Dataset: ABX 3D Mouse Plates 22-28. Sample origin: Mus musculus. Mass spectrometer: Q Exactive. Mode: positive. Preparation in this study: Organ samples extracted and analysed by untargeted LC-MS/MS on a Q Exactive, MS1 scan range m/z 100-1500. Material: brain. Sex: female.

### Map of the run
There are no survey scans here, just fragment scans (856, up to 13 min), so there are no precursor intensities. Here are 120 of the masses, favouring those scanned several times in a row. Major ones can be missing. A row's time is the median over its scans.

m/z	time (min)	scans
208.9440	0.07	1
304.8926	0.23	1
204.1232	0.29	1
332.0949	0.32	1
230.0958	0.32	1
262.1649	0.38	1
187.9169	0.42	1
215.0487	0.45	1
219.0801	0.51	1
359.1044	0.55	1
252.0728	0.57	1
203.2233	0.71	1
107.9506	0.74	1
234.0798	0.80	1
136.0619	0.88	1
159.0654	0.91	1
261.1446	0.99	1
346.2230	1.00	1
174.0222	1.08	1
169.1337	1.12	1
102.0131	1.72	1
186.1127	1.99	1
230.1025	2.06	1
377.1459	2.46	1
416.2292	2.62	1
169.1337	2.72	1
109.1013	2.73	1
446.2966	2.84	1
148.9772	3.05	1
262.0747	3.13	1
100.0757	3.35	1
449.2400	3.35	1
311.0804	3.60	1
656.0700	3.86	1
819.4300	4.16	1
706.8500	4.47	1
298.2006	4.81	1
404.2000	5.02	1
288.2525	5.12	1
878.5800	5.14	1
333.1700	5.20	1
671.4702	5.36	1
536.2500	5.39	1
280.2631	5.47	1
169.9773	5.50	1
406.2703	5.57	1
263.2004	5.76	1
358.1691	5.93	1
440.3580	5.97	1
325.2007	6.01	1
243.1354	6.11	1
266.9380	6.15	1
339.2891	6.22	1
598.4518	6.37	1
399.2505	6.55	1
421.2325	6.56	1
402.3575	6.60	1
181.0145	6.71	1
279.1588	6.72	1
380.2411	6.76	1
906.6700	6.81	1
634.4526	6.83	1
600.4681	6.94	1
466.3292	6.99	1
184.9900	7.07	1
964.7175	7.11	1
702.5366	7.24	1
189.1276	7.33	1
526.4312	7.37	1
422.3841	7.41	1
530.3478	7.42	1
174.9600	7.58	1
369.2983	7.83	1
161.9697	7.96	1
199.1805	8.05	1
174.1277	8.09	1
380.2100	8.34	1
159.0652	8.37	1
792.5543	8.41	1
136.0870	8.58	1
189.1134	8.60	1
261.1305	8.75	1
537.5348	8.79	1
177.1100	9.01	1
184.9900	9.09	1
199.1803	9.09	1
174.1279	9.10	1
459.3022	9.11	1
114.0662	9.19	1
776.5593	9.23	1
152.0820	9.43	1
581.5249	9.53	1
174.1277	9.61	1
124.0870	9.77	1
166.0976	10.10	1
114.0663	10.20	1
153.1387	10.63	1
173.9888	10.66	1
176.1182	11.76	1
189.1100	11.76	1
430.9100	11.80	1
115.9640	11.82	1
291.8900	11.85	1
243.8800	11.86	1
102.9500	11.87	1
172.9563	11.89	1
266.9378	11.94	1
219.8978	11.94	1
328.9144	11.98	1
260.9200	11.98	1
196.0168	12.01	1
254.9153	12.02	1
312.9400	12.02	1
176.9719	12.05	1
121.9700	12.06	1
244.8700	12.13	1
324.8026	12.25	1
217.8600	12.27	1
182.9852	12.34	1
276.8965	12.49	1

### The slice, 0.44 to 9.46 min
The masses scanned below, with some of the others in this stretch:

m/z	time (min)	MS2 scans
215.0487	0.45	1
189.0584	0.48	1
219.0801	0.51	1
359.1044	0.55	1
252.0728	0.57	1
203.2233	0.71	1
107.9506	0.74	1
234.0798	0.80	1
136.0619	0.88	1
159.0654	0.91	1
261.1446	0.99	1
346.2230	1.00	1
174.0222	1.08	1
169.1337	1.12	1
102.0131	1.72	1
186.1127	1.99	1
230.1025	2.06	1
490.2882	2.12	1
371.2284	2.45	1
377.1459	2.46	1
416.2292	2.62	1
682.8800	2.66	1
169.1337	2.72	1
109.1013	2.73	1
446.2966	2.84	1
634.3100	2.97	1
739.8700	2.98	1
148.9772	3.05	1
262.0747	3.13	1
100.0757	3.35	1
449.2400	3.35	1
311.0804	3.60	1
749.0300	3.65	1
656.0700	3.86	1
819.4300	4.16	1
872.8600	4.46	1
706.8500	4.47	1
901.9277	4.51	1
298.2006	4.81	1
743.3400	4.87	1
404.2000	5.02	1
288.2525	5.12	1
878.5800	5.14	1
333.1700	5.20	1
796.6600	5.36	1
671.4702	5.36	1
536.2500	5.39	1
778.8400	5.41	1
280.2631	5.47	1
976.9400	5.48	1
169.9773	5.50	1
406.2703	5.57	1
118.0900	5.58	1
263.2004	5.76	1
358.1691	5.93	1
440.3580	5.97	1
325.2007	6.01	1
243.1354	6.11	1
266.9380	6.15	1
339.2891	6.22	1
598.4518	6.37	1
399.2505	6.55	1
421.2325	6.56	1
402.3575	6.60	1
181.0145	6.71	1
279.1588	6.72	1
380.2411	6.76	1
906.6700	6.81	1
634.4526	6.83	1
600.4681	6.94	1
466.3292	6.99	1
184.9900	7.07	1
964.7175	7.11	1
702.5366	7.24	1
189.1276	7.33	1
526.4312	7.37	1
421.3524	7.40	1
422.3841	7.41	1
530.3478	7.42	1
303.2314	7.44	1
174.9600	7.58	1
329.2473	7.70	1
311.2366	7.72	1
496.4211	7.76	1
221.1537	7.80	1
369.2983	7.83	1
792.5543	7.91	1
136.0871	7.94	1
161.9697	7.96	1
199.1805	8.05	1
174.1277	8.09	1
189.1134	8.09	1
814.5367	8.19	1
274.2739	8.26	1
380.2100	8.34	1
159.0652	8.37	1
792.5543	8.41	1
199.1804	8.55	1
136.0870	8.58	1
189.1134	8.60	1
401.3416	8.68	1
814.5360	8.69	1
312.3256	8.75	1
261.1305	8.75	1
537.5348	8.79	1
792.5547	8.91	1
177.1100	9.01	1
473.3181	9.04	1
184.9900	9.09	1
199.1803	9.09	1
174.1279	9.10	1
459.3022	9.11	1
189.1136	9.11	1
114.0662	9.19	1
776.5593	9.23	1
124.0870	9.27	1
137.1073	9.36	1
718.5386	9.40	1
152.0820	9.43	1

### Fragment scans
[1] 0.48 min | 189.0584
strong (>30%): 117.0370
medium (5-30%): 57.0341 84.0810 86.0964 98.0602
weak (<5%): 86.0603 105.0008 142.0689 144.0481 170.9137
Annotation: Low-mass fragments fit 57.0341 C3H5O+. No confident formula. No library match.

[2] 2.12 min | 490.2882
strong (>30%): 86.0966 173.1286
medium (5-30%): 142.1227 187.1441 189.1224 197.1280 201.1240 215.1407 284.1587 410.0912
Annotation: Low-mass fragments fit 173.1286 C8H17N2O2+, 142.1227 C8H16NO+, 86.0966 C5H12N+. Tentative formulas, best first: C24H41N3NaO6+ 0.18. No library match.

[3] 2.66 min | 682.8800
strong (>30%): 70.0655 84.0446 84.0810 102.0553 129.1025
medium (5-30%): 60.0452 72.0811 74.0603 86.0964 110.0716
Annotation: Low-mass fragments fit 129.1025 C6H13N2O+, 102.0553 C4H8NO2+, 86.0964 C5H12N+, 84.0810 C5H10N+, 84.0446 C4H6NO+, 74.0603 C3H8NO+, 72.0811 C4H10N+, 70.0655 C4H8N+. No confident formula. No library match.

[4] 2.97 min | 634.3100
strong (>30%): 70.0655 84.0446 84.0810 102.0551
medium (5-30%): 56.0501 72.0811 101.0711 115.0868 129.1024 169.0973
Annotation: Low-mass fragments fit 169.0973 C8H13N2O2+, 129.1024 C6H13N2O+, 115.0868 C5H11N2O+, 102.0551 C4H8NO2+, 101.0711 C4H9N2O+, 84.0810 C5H10N+, 84.0446 C4H6NO+, 72.0811 C4H10N+, 70.0655 C4H8N+, 56.0501 C3H6N+. No confident formula. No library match.

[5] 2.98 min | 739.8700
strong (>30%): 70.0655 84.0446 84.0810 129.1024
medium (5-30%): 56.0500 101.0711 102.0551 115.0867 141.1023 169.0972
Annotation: Low-mass fragments fit 169.0972 C8H13N2O2+, 141.1023 C7H13N2O+, 129.1024 C6H13N2O+, 115.0867 C5H11N2O+, 102.0551 C4H8NO2+, 101.0711 C4H9N2O+, 84.0810 C5H10N+, 84.0446 C4H6NO+, 70.0655 C4H8N+, 56.0500 C3H6N+. No confident formula. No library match.

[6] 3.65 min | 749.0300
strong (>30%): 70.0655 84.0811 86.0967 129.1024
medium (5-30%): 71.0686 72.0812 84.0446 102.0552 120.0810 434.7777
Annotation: Low-mass fragments fit 129.1024 C6H13N2O+, 120.0810 C8H10N+, 102.0552 C4H8NO2+, 86.0967 C5H12N+, 84.0811 C5H10N+, 84.0446 C4H6NO+, 72.0812 C4H10N+, 70.0655 C4H8N+. No confident formula. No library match.

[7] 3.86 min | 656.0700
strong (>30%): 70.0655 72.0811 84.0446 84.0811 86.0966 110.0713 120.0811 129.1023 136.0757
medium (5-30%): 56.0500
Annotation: Low-mass fragments fit 136.0757 C8H10NO+, 129.1023 C6H13N2O+, 120.0811 C8H10N+, 110.0713 C5H8N3+, 86.0966 C5H12N+, 84.0811 C5H10N+, 84.0446 C4H6NO+, 72.0811 C4H10N+, 70.0655 C4H8N+, 56.0500 C3H6N+. No confident formula. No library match.

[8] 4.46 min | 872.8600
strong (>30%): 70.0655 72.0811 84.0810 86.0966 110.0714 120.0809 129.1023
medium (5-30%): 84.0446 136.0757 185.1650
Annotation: Low-mass fragments fit 136.0757 C8H10NO+, 129.1023 C6H13N2O+, 120.0809 C8H10N+, 110.0714 C5H8N3+, 86.0966 C5H12N+, 84.0810 C5H10N+, 84.0446 C4H6NO+, 72.0811 C4H10N+, 70.0655 C4H8N+. No confident formula. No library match.

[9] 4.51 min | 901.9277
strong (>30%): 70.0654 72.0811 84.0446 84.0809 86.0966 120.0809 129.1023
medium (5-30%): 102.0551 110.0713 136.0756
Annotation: Low-mass fragments fit 136.0756 C8H10NO+, 129.1023 C6H13N2O+, 120.0809 C8H10N+, 110.0713 C5H8N3+, 102.0551 C4H8NO2+, 86.0966 C5H12N+, 84.0809 C5H10N+, 84.0446 C4H6NO+, 72.0811 C4H10N+, 70.0654 C4H8N+. No confident formula. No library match.

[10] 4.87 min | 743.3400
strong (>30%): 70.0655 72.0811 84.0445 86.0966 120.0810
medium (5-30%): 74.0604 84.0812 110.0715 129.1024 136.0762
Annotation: Low-mass fragments fit 136.0762 C8H10NO+, 129.1024 C6H13N2O+, 120.0810 C8H10N+, 110.0715 C5H8N3+, 86.0966 C5H12N+, 84.0812 C5H10N+, 84.0445 C4H6NO+, 74.0604 C3H8NO+, 72.0811 C4H10N+, 70.0655 C4H8N+. No confident formula. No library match.

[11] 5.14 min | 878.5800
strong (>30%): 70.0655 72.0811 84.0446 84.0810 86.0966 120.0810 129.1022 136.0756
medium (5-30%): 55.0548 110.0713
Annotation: Low-mass fragments fit 136.0756 C8H10NO+, 129.1022 C6H13N2O+, 120.0810 C8H10N+, 110.0713 C5H8N3+, 86.0966 C5H12N+, 84.0810 C5H10N+, 84.0446 C4H6NO+, 72.0811 C4H10N+, 70.0655 C4H8N+, 55.0548 C4H7+. No confident formula. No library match.

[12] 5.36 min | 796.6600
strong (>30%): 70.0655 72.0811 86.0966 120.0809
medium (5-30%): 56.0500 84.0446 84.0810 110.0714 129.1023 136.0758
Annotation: Low-mass fragments fit 136.0758 C8H10NO+, 129.1023 C6H13N2O+, 120.0809 C8H10N+, 110.0714 C5H8N3+, 86.0966 C5H12N+, 84.0810 C5H10N+, 84.0446 C4H6NO+, 72.0811 C4H10N+, 70.0655 C4H8N+, 56.0500 C3H6N+. No confident formula. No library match.

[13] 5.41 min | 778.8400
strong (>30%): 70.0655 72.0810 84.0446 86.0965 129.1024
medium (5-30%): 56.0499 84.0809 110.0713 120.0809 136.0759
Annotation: Low-mass fragments fit 136.0759 C8H10NO+, 129.1024 C6H13N2O+, 120.0809 C8H10N+, 110.0713 C5H8N3+, 86.0965 C5H12N+, 84.0809 C5H10N+, 84.0446 C4H6NO+, 72.0810 C4H10N+, 70.0655 C4H8N+, 56.0499 C3H6N+. No confident formula. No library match.

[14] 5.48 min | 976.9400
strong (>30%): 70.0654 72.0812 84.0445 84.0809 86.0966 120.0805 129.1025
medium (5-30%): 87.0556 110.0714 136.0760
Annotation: Low-mass fragments fit 136.0760 C8H10NO+, 129.1025 C6H13N2O+, 120.0805 C8H10N+, 110.0714 C5H8N3+, 87.0556 C3H7N2O+, 86.0966 C5H12N+, 84.0809 C5H10N+, 84.0445 C4H6NO+, 72.0812 C4H10N+, 70.0654 C4H8N+. No confident formula. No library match.

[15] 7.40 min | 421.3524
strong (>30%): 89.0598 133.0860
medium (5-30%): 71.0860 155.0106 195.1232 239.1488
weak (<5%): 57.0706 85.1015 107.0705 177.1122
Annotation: Likely formula C23H48O6 ([M+H]+, ion C23H49O6+).
Peak formulas, by exact mass: 239.1488 = C10H23O6+; 195.1232 = C8H19O5+; 71.0860 = C5H11+
Ranked candidates for C23H48O6 [M+H]+: 16% 2-[2-[2-[2-(2-tridecoxyethoxy)ethoxy]ethoxy]ethoxy]ethanol, CCCCCCCCCCCCCOCCOCCOCCOCCOCCO; 8% CCCCCCCCCCCC(C)OCCOCCOCCOCCOCCO (in silico); 76% something else

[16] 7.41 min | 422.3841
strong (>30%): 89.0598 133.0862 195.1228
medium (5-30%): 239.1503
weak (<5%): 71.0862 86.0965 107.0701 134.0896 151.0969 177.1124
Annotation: Likely formula C23H48O5 ([M+NH4]+, ion C23H52NO5+).
Peak formulas, by exact mass: 195.1228 = C8H19O5+
Ranked candidates for C23H48O5 [M+NH4]+: 48% 2-[2-[2-(2-pentadecoxyethoxy)ethoxy]ethoxy]ethanol, CCCCCCCCCCCCCCCOCCOCCOCCOCCO; 52% something else

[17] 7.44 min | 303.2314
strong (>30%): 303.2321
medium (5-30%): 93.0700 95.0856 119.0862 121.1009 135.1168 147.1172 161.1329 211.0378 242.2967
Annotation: Composition C20H31O2+; not identified further.
Peak formulas, by exact mass: 303.2321 = C20H31O2+ (precursor); 161.1329 = C12H17+; 147.1172 = C11H15+; 135.1168 = C10H15+; 121.1009 = C9H13+; 119.0862 = C9H11+; 95.0856 = C7H11+; 93.0700 = C7H9+
Ranked candidates for C20H30O2 [M+H]+: 24% Metenolone, CC1=CC(=O)CC2CCC3C4CCC(O)C4(C)CCC3C12C; 76% something else

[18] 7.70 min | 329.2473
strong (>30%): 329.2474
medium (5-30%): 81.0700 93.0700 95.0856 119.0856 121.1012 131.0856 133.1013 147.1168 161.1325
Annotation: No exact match. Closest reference: FA 20:4;O ([M+H-H2O]+ 303.2319), shifted by +26.0157 (+C2H2). Ion formula C22H33O2+. Reads as C2H2 more (two carbons and a double bond). Treat the relationship as a lead only.
Peak formulas, by exact mass: 329.2474 = C22H33O2+ (precursor); 161.1325 = C12H17+; 147.1168 = C11H15+; 133.1013 = C10H13+; 131.0856 = C10H11+; 121.1012 = C9H13+; 119.0856 = C9H11+; 95.0856 = C7H11+; 93.0700 = C7H9+; 81.0700 = C6H9+

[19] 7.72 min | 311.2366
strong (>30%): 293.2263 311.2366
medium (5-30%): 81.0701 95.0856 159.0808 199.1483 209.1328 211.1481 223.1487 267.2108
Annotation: Composition C22H31O+; not identified further.
Peak formulas, by exact mass: 311.2366 = C22H31O+ (precursor); 293.2263 = C22H29+ (H2O lost); 267.2108 = C20H27+ (C2H4O lost); 223.1487 = C17H19+ (C5H12O lost); 211.1481 = C16H19+; 209.1328 = C16H17+; 199.1483 = C15H19+; 159.0808 = C11H11O+; 95.0856 = C7H11+; 81.0701 = C6H9+

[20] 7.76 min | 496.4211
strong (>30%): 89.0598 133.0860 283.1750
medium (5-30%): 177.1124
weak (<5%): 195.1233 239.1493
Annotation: Likely formula C26H54O7 ([M+NH4]+, ion C26H58NO7+). Class: Organooxygen compounds.
Peak formulas, by exact mass: 283.1750 = C12H27O7+

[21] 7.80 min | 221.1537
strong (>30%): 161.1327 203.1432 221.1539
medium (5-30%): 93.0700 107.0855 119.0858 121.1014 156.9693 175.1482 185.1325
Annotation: Composition C14H21O2+; not identified further.
Peak formulas, by exact mass: 221.1539 = C14H21O2+ (precursor); 203.1432 = C14H19O+ (H2O lost); 185.1325 = C14H17+ (2 H2O lost); 175.1482 = C13H19+ (CH2O2 lost); 161.1327 = C12H17+ (C2H4O2 lost); 121.1014 = C9H13+; 119.0858 = C9H11+; 107.0855 = C8H11+; 93.0700 = C7H9+

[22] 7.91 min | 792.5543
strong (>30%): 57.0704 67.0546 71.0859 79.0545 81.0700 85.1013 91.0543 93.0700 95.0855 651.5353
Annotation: Lipid: PE 40:6 (C45H78NO8P, [M+H]+).
Peak formulas, by exact mass: 651.5353 = C43H71O4+; 95.0855 = C7H11+; 93.0700 = C7H9+; 91.0543 = C7H7+; 85.1013 = C6H13+; 81.0700 = C6H9+; 79.0545 = C6H7+; 71.0859 = C5H11+; 67.0546 = C5H7+; 57.0704 = C4H9+

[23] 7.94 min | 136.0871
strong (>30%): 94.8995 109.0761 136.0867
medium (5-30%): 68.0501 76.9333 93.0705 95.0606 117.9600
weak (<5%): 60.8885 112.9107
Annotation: Composition C7H10N3+; not identified further.
Peak formulas, by exact mass: 136.0867 = C7H10N3+ (precursor); 109.0761 = C6H9N2+ (HCN lost); 95.0606 = C5H7N2+ (C2H3N lost); 68.0501 = C4H6N+ (C3H4N2 lost)

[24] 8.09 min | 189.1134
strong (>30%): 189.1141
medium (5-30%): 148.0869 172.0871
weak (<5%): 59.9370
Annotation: Composition C10H13N4+; not identified further.
Peak formulas, by exact mass: 189.1141 = C10H13N4+ (precursor); 172.0871 = C10H10N3+ (NH3 lost); 148.0869 = C8H10N3+ (C2H3N lost)

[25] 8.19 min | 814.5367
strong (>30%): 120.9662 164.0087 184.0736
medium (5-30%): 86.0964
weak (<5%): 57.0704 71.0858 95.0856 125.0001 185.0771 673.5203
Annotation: Composition C45H78NNaO8P+; not identified further. This ion alone may not settle the call.
Peak formulas, by exact mass: 164.0087 = C2H8NNaO4P+; 95.0856 = C7H11+; 86.0964 = C5H12N+

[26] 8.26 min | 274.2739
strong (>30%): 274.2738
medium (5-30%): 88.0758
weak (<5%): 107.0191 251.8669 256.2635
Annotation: Likely formula C16H35NO2 ([M+H]+, ion C16H36NO2+).
Peak formulas, by exact mass: 274.2738 = C16H36NO2+ (precursor); 256.2635 = C16H34NO+ (H2O lost); 88.0758 = C4H10NO+
Ranked candidates: 38% Lauryldiethanolamine, CCCCCCCCCCCCN(CCO)CCO as [M+H]+; 10% Palmitic acid, CCCCCCCCCCCCCCCC(=O)O as [M+NH4]+; 52% something else

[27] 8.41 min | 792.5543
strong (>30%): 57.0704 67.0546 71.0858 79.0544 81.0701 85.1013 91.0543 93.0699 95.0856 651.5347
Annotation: Composition C45H79NO8P+; not identified further. Class: Glycerophospholipids.
Peak formulas, by exact mass: 651.5347 = C43H71O4+; 95.0856 = C7H11+; 93.0699 = C7H9+; 91.0543 = C7H7+; 85.1013 = C6H13+; 81.0701 = C6H9+; 79.0544 = C6H7+; 71.0858 = C5H11+; 67.0546 = C5H7+; 57.0704 = C4H9+

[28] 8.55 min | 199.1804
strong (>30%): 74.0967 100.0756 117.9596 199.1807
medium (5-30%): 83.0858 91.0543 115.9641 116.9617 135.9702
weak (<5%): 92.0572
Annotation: Likely formula C11H22N2O ([M+H]+, ion C11H23N2O+). Class: Organic carbonic acids and derivatives.
Peak formulas, by exact mass: 199.1807 = C11H23N2O+ (precursor); 100.0756 = C5H10NO+ (C6H13N lost); 91.0543 = C7H7+; 83.0858 = C6H11+; 74.0967 = C4H12N+
Ranked candidates for C11H22N2O [M+H]+: 38% 3-cyclohexyl-1,1-diethylurea, CCN(CC)C(=O)NC1CCCCC1; 62% something else

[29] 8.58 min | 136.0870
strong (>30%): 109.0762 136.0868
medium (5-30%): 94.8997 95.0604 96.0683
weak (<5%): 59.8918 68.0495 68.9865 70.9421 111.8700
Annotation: Composition C7H10N3+; not identified further.
Peak formulas, by exact mass: 136.0868 = C7H10N3+ (precursor); 109.0762 = C6H9N2+ (HCN lost); 95.0604 = C5H7N2+ (C2H3N lost); 68.0495 = C4H6N+ (C3H4N2 lost)

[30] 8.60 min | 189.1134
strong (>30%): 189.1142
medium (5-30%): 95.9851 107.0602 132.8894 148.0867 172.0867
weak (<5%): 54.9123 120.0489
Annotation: Composition C10H13N4+; not identified further.
Peak formulas, by exact mass: 189.1142 = C10H13N4+ (precursor); 172.0867 = C10H10N3+ (NH3 lost); 148.0867 = C8H10N3+ (C2H3N lost); 107.0602 = C6H7N2+ (C4H6N2 lost)

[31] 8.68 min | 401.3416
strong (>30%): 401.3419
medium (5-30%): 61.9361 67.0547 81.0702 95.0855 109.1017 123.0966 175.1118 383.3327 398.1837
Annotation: Composition C27H45O2+; not identified further.
Peak formulas, by exact mass: 401.3419 = C27H45O2+ (precursor); 383.3327 = C27H43O+ (H2O lost); 175.1118 = C12H15O+; 109.1017 = C8H13+; 95.0855 = C7H11+; 81.0702 = C6H9+; 67.0547 = C5H7+

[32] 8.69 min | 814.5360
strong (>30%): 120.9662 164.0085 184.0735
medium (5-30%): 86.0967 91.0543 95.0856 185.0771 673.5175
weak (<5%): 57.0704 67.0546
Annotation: Composition C45H78NNaO8P+; not identified further. This ion alone may not settle the call.
Peak formulas, by exact mass: 164.0085 = C2H8NNaO4P+; 95.0856 = C7H11+; 91.0543 = C7H7+; 86.0967 = C5H12N+

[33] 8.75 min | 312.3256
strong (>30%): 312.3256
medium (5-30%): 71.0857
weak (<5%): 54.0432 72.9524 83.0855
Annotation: Composition C20H42NO+; not identified further.
Peak formulas, by exact mass: 312.3256 = C20H42NO+ (precursor); 83.0855 = C6H11+; 71.0857 = C5H11+

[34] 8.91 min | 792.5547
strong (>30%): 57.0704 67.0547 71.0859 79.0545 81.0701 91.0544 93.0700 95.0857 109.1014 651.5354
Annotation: Composition C45H79NO8P+; not identified further. Class: Glycerophospholipids.
Peak formulas, by exact mass: 651.5354 = C43H71O4+; 109.1014 = C8H13+; 95.0857 = C7H11+; 93.0700 = C7H9+; 91.0544 = C7H7+; 81.0701 = C6H9+; 79.0545 = C6H7+; 71.0859 = C5H11+; 67.0547 = C5H7+; 57.0704 = C4H9+

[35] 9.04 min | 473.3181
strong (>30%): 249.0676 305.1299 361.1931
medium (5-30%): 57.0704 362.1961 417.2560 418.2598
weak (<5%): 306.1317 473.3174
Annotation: Likely formula C29H45O3P ([M+H]+, ion C29H46O3P+).
Peak formulas, by exact mass: 473.3174 = C29H46O3P+ (precursor); 417.2560 = C25H38O3P+ (C4H8 lost); 361.1931 = C21H30O3P+; 305.1299 = C17H22O3P+; 249.0676 = C13H14O3P+; 57.0704 = C4H9+
Ranked candidates for C29H45O3P [M+H]+: 25% CC(C)(C)c1ccc(OP(C)(=O)Oc2ccc(C(C)(C)C)cc2C(C)(C)C)c(C(C)(C)C)c1; 14% bis(2,4-ditert-butylphenyl) methyl phosphite, COP(Oc1ccc(C(C)(C)C)cc1C(C)(C)C)Oc1ccc(C(C)(C)C)cc1C(C)(C)C; 11% Cc1cc(C(C)(C)C)c(OP(O)Oc2ccc(C(C)(C)C)cc2C(C)(C)C)c(C(C)(C)C)c1; 50% something else

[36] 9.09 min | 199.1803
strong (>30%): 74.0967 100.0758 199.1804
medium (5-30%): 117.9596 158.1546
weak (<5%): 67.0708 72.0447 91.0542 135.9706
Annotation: Likely formula C11H22N2O ([M+H]+, ion C11H23N2O+).
Peak formulas, by exact mass: 199.1804 = C11H23N2O+ (precursor); 158.1546 = C9H20NO+ (C2H3N lost); 100.0758 = C5H10NO+ (C6H13N lost); 74.0967 = C4H12N+
Ranked candidates for C11H22N2O [M+H]+: 35% 3-cyclohexyl-1,1-diethylurea, CCN(CC)C(=O)NC1CCCCC1; 65% something else

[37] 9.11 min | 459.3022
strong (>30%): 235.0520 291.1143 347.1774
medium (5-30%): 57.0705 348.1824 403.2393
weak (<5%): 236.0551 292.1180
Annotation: Likely formula C28H43O3P ([M+H]+, ion C28H44O3P+).
Peak formulas, by exact mass: 403.2393 = C24H36O3P+ (C4H8 lost); 347.1774 = C20H28O3P+; 291.1143 = C16H20O3P+; 235.0520 = C12H12O3P+; 57.0705 = C4H9+
Ranked candidates for C28H43O3P [M+H]+: 49% bis(2,4-ditert-butylphenyl) hydrogen phosphite, CC(C)(C)c1ccc(OP(O)Oc2ccc(C(C)(C)C)cc2C(C)(C)C)c(C(C)(C)C)c1; 3% bis(3,5-ditert-butylphenyl) hydrogen phosphite, CC(C)(C)c1cc(OP(O)Oc2cc(C(C)(C)C)cc(C(C)(C)C)c2)cc(C(C)(C)C)c1; 3% bis(3,4-ditert-butylphenyl) hydrogen phosphite, CC(C)(C)c1ccc(OP(O)Oc2ccc(C(C)(C)C)c(C(C)(C)C)c2)cc1C(C)(C)C; 45% something else

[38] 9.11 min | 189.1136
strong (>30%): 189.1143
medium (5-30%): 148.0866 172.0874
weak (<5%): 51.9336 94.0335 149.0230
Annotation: Composition C10H13N4+; not identified further.
Peak formulas, by exact mass: 189.1143 = C10H13N4+ (precursor); 172.0874 = C10H10N3+ (NH3 lost); 148.0866 = C8H10N3+ (C2H3N lost)

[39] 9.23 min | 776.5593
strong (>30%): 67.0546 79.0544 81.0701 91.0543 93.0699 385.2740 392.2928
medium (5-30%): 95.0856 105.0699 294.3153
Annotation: Composition C45H79NO7P+; not identified further.
Peak formulas, by exact mass: 392.2928 = C20H43NO4P+; 385.2740 = C25H37O3+; 294.3153 = C20H40N+; 105.0699 = C8H9+; 95.0856 = C7H11+; 93.0699 = C7H9+; 91.0543 = C7H7+; 81.0701 = C6H9+; 79.0544 = C6H7+; 67.0546 = C5H7+

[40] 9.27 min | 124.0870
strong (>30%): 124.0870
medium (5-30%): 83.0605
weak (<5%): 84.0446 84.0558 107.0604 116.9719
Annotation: Composition C6H10N3+; not identified further. Class: Diazines.
Peak formulas, by exact mass: 124.0870 = C6H10N3+ (precursor); 107.0604 = C6H7N2+ (NH3 lost); 84.0558 = C3H6N3+ (C3H4 lost); 83.0605 = C4H7N2+ (C2H3N lost)

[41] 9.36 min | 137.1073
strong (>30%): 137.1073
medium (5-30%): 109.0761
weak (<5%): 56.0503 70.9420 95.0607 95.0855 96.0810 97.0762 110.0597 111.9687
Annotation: Composition C8H13N2+; not identified further.
Peak formulas, by exact mass: 137.1073 = C8H13N2+ (precursor); 109.0761 = C6H9N2+ (C2H4 lost); 97.0762 = C5H9N2+ (C3H4 lost); 96.0810 = C6H10N+ (C2H3N lost); 95.0855 = C7H11+ (CH2N2 lost); 95.0607 = C5H7N2+ (C3H6 lost); 56.0503 = C3H6N+ (C5H7N lost)

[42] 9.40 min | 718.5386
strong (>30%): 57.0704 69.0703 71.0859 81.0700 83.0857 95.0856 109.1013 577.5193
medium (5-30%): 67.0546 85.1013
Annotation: Lipid: PE 34:1 (C39H76NO8P, [M+H]+).
Peak formulas, by exact mass: 577.5193 = C37H69O4+; 109.1013 = C8H13+; 95.0856 = C7H11+; 85.1013 = C6H13+; 83.0857 = C6H11+; 81.0700 = C6H9+; 71.0859 = C5H11+; 69.0703 = C5H9+; 67.0546 = C5H7+; 57.0704 = C4H9+

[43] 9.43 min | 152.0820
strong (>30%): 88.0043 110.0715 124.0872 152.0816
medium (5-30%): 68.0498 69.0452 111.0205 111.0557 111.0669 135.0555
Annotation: Composition C7H10N3O+; not identified further.
Peak formulas, by exact mass: 152.0816 = C7H10N3O+ (precursor); 135.0555 = C7H7N2O+ (NH3 lost); 124.0872 = C6H10N3+ (CO lost); 111.0557 = C5H7N2O+ (C2H3N lost); 110.0715 = C5H8N3+ (C2H2O lost); 69.0452 = C3H5N2+ (C4H5NO lost); 68.0498 = C4H6N+ (C3H4N2O lost)

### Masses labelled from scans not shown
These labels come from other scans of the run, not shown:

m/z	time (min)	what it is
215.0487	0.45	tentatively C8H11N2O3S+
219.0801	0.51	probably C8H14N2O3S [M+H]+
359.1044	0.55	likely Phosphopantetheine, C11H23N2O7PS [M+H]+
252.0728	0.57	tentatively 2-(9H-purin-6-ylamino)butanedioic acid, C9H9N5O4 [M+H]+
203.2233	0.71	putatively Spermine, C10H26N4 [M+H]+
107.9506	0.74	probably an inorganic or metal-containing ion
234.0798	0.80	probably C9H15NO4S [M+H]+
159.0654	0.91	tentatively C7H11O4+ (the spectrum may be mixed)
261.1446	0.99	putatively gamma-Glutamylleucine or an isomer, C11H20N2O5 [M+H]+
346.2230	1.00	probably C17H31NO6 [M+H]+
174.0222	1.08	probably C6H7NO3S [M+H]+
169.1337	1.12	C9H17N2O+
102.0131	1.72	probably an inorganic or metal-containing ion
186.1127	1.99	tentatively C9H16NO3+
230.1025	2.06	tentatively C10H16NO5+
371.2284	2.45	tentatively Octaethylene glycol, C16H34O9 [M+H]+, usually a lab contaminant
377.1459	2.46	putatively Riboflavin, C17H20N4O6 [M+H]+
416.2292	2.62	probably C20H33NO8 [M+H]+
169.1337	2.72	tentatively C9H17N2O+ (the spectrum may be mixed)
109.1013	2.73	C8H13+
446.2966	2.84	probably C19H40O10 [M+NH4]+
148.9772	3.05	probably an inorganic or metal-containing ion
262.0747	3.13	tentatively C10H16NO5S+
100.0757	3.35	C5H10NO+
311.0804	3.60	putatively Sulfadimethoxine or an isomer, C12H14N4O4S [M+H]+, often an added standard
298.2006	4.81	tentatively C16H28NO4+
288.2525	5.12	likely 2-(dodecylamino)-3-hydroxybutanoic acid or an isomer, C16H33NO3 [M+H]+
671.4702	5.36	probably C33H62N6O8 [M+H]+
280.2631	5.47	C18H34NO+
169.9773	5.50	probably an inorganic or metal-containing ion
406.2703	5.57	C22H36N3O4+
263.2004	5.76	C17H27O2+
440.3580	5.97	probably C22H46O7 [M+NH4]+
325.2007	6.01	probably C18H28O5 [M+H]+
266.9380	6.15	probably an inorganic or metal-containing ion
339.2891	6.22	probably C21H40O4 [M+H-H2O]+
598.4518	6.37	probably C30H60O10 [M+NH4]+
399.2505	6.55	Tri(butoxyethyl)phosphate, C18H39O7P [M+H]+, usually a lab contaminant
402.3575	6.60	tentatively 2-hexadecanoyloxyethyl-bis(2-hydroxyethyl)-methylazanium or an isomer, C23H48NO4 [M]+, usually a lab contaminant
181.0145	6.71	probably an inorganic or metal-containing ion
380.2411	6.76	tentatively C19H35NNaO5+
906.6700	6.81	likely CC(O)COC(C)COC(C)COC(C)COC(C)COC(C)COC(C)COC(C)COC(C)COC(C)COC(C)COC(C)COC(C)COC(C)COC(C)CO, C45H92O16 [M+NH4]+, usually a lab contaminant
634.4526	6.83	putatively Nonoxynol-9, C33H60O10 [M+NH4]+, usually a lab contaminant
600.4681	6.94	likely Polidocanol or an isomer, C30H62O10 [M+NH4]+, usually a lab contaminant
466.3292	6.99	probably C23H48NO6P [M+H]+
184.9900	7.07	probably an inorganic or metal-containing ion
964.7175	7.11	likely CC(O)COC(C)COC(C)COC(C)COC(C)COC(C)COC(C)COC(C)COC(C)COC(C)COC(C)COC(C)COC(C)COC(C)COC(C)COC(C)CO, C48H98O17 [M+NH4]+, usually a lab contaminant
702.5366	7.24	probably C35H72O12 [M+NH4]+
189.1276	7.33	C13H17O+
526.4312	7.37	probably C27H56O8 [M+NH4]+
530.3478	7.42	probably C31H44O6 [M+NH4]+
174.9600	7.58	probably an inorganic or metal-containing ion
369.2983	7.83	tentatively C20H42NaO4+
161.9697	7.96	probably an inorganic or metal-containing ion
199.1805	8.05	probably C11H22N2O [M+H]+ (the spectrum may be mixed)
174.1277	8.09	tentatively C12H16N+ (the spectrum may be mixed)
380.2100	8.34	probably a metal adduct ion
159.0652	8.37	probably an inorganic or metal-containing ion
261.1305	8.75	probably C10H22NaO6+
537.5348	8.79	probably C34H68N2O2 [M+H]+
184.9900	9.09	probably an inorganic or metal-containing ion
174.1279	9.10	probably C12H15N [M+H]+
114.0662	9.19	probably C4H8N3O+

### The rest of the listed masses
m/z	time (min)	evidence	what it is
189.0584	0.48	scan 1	not assigned
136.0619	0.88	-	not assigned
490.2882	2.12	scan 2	not assigned
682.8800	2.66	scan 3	not assigned
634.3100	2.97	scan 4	not assigned
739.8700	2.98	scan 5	not assigned
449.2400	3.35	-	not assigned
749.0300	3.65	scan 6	not assigned
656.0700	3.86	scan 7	not assigned
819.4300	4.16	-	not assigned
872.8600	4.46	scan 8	not assigned
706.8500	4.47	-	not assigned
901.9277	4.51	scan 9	not assigned
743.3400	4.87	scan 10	not assigned
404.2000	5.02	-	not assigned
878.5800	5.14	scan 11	not assigned
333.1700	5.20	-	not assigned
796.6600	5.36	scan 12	not assigned
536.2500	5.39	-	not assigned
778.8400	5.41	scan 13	not assigned
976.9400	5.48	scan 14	not assigned
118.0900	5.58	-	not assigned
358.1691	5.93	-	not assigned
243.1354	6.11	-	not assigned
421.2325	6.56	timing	probably [M+Na]+ of the molecule that gives 399.2505 (Tri(butoxyethyl)phosphate), usually a lab contaminant
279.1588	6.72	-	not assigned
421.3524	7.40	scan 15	probably C23H48O6 [M+H]+
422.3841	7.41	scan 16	probably C23H48O5 [M+NH4]+
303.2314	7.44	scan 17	C20H31O2+
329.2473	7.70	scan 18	C22H33O2+
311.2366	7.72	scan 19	C22H31O+
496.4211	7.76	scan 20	probably C26H54O7 [M+NH4]+, in a PEG-type series, so probably a contaminant
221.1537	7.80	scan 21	C14H21O2+
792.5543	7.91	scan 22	PE 40:6, C45H78NO8P [M+H]+
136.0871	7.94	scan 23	C7H10N3+
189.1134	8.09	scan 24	C10H13N4+
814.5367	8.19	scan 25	probably C45H78NNaO8P+
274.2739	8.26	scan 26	probably C16H35NO2 [M+H]+
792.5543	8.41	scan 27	C45H79NO8P+
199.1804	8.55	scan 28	probably C11H22N2O [M+H]+
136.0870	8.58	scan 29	C7H10N3+
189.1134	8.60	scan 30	C10H13N4+
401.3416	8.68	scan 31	C27H45O2+
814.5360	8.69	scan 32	probably C45H78NNaO8P+
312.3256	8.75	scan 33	C20H42NO+
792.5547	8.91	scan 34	C45H79NO8P+
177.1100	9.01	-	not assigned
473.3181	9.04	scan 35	probably C29H45O3P [M+H]+
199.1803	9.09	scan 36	probably C11H22N2O [M+H]+
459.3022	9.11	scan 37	probably C28H43O3P [M+H]+
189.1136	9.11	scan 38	C10H13N4+
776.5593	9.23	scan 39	C45H79NO7P+
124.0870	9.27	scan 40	C6H10N3+
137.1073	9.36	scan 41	C8H13N2+
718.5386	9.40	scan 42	PE 34:1, C39H76NO8P [M+H]+
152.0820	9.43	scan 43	C7H10N3O+

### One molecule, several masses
- At 6.55 min, 2 masses probably come from one molecule, Tri(butoxyethyl)phosphate (C18H39O7P), usually a lab contaminant: 399.2505 [M+H]+ and 421.2325 [M+Na]+.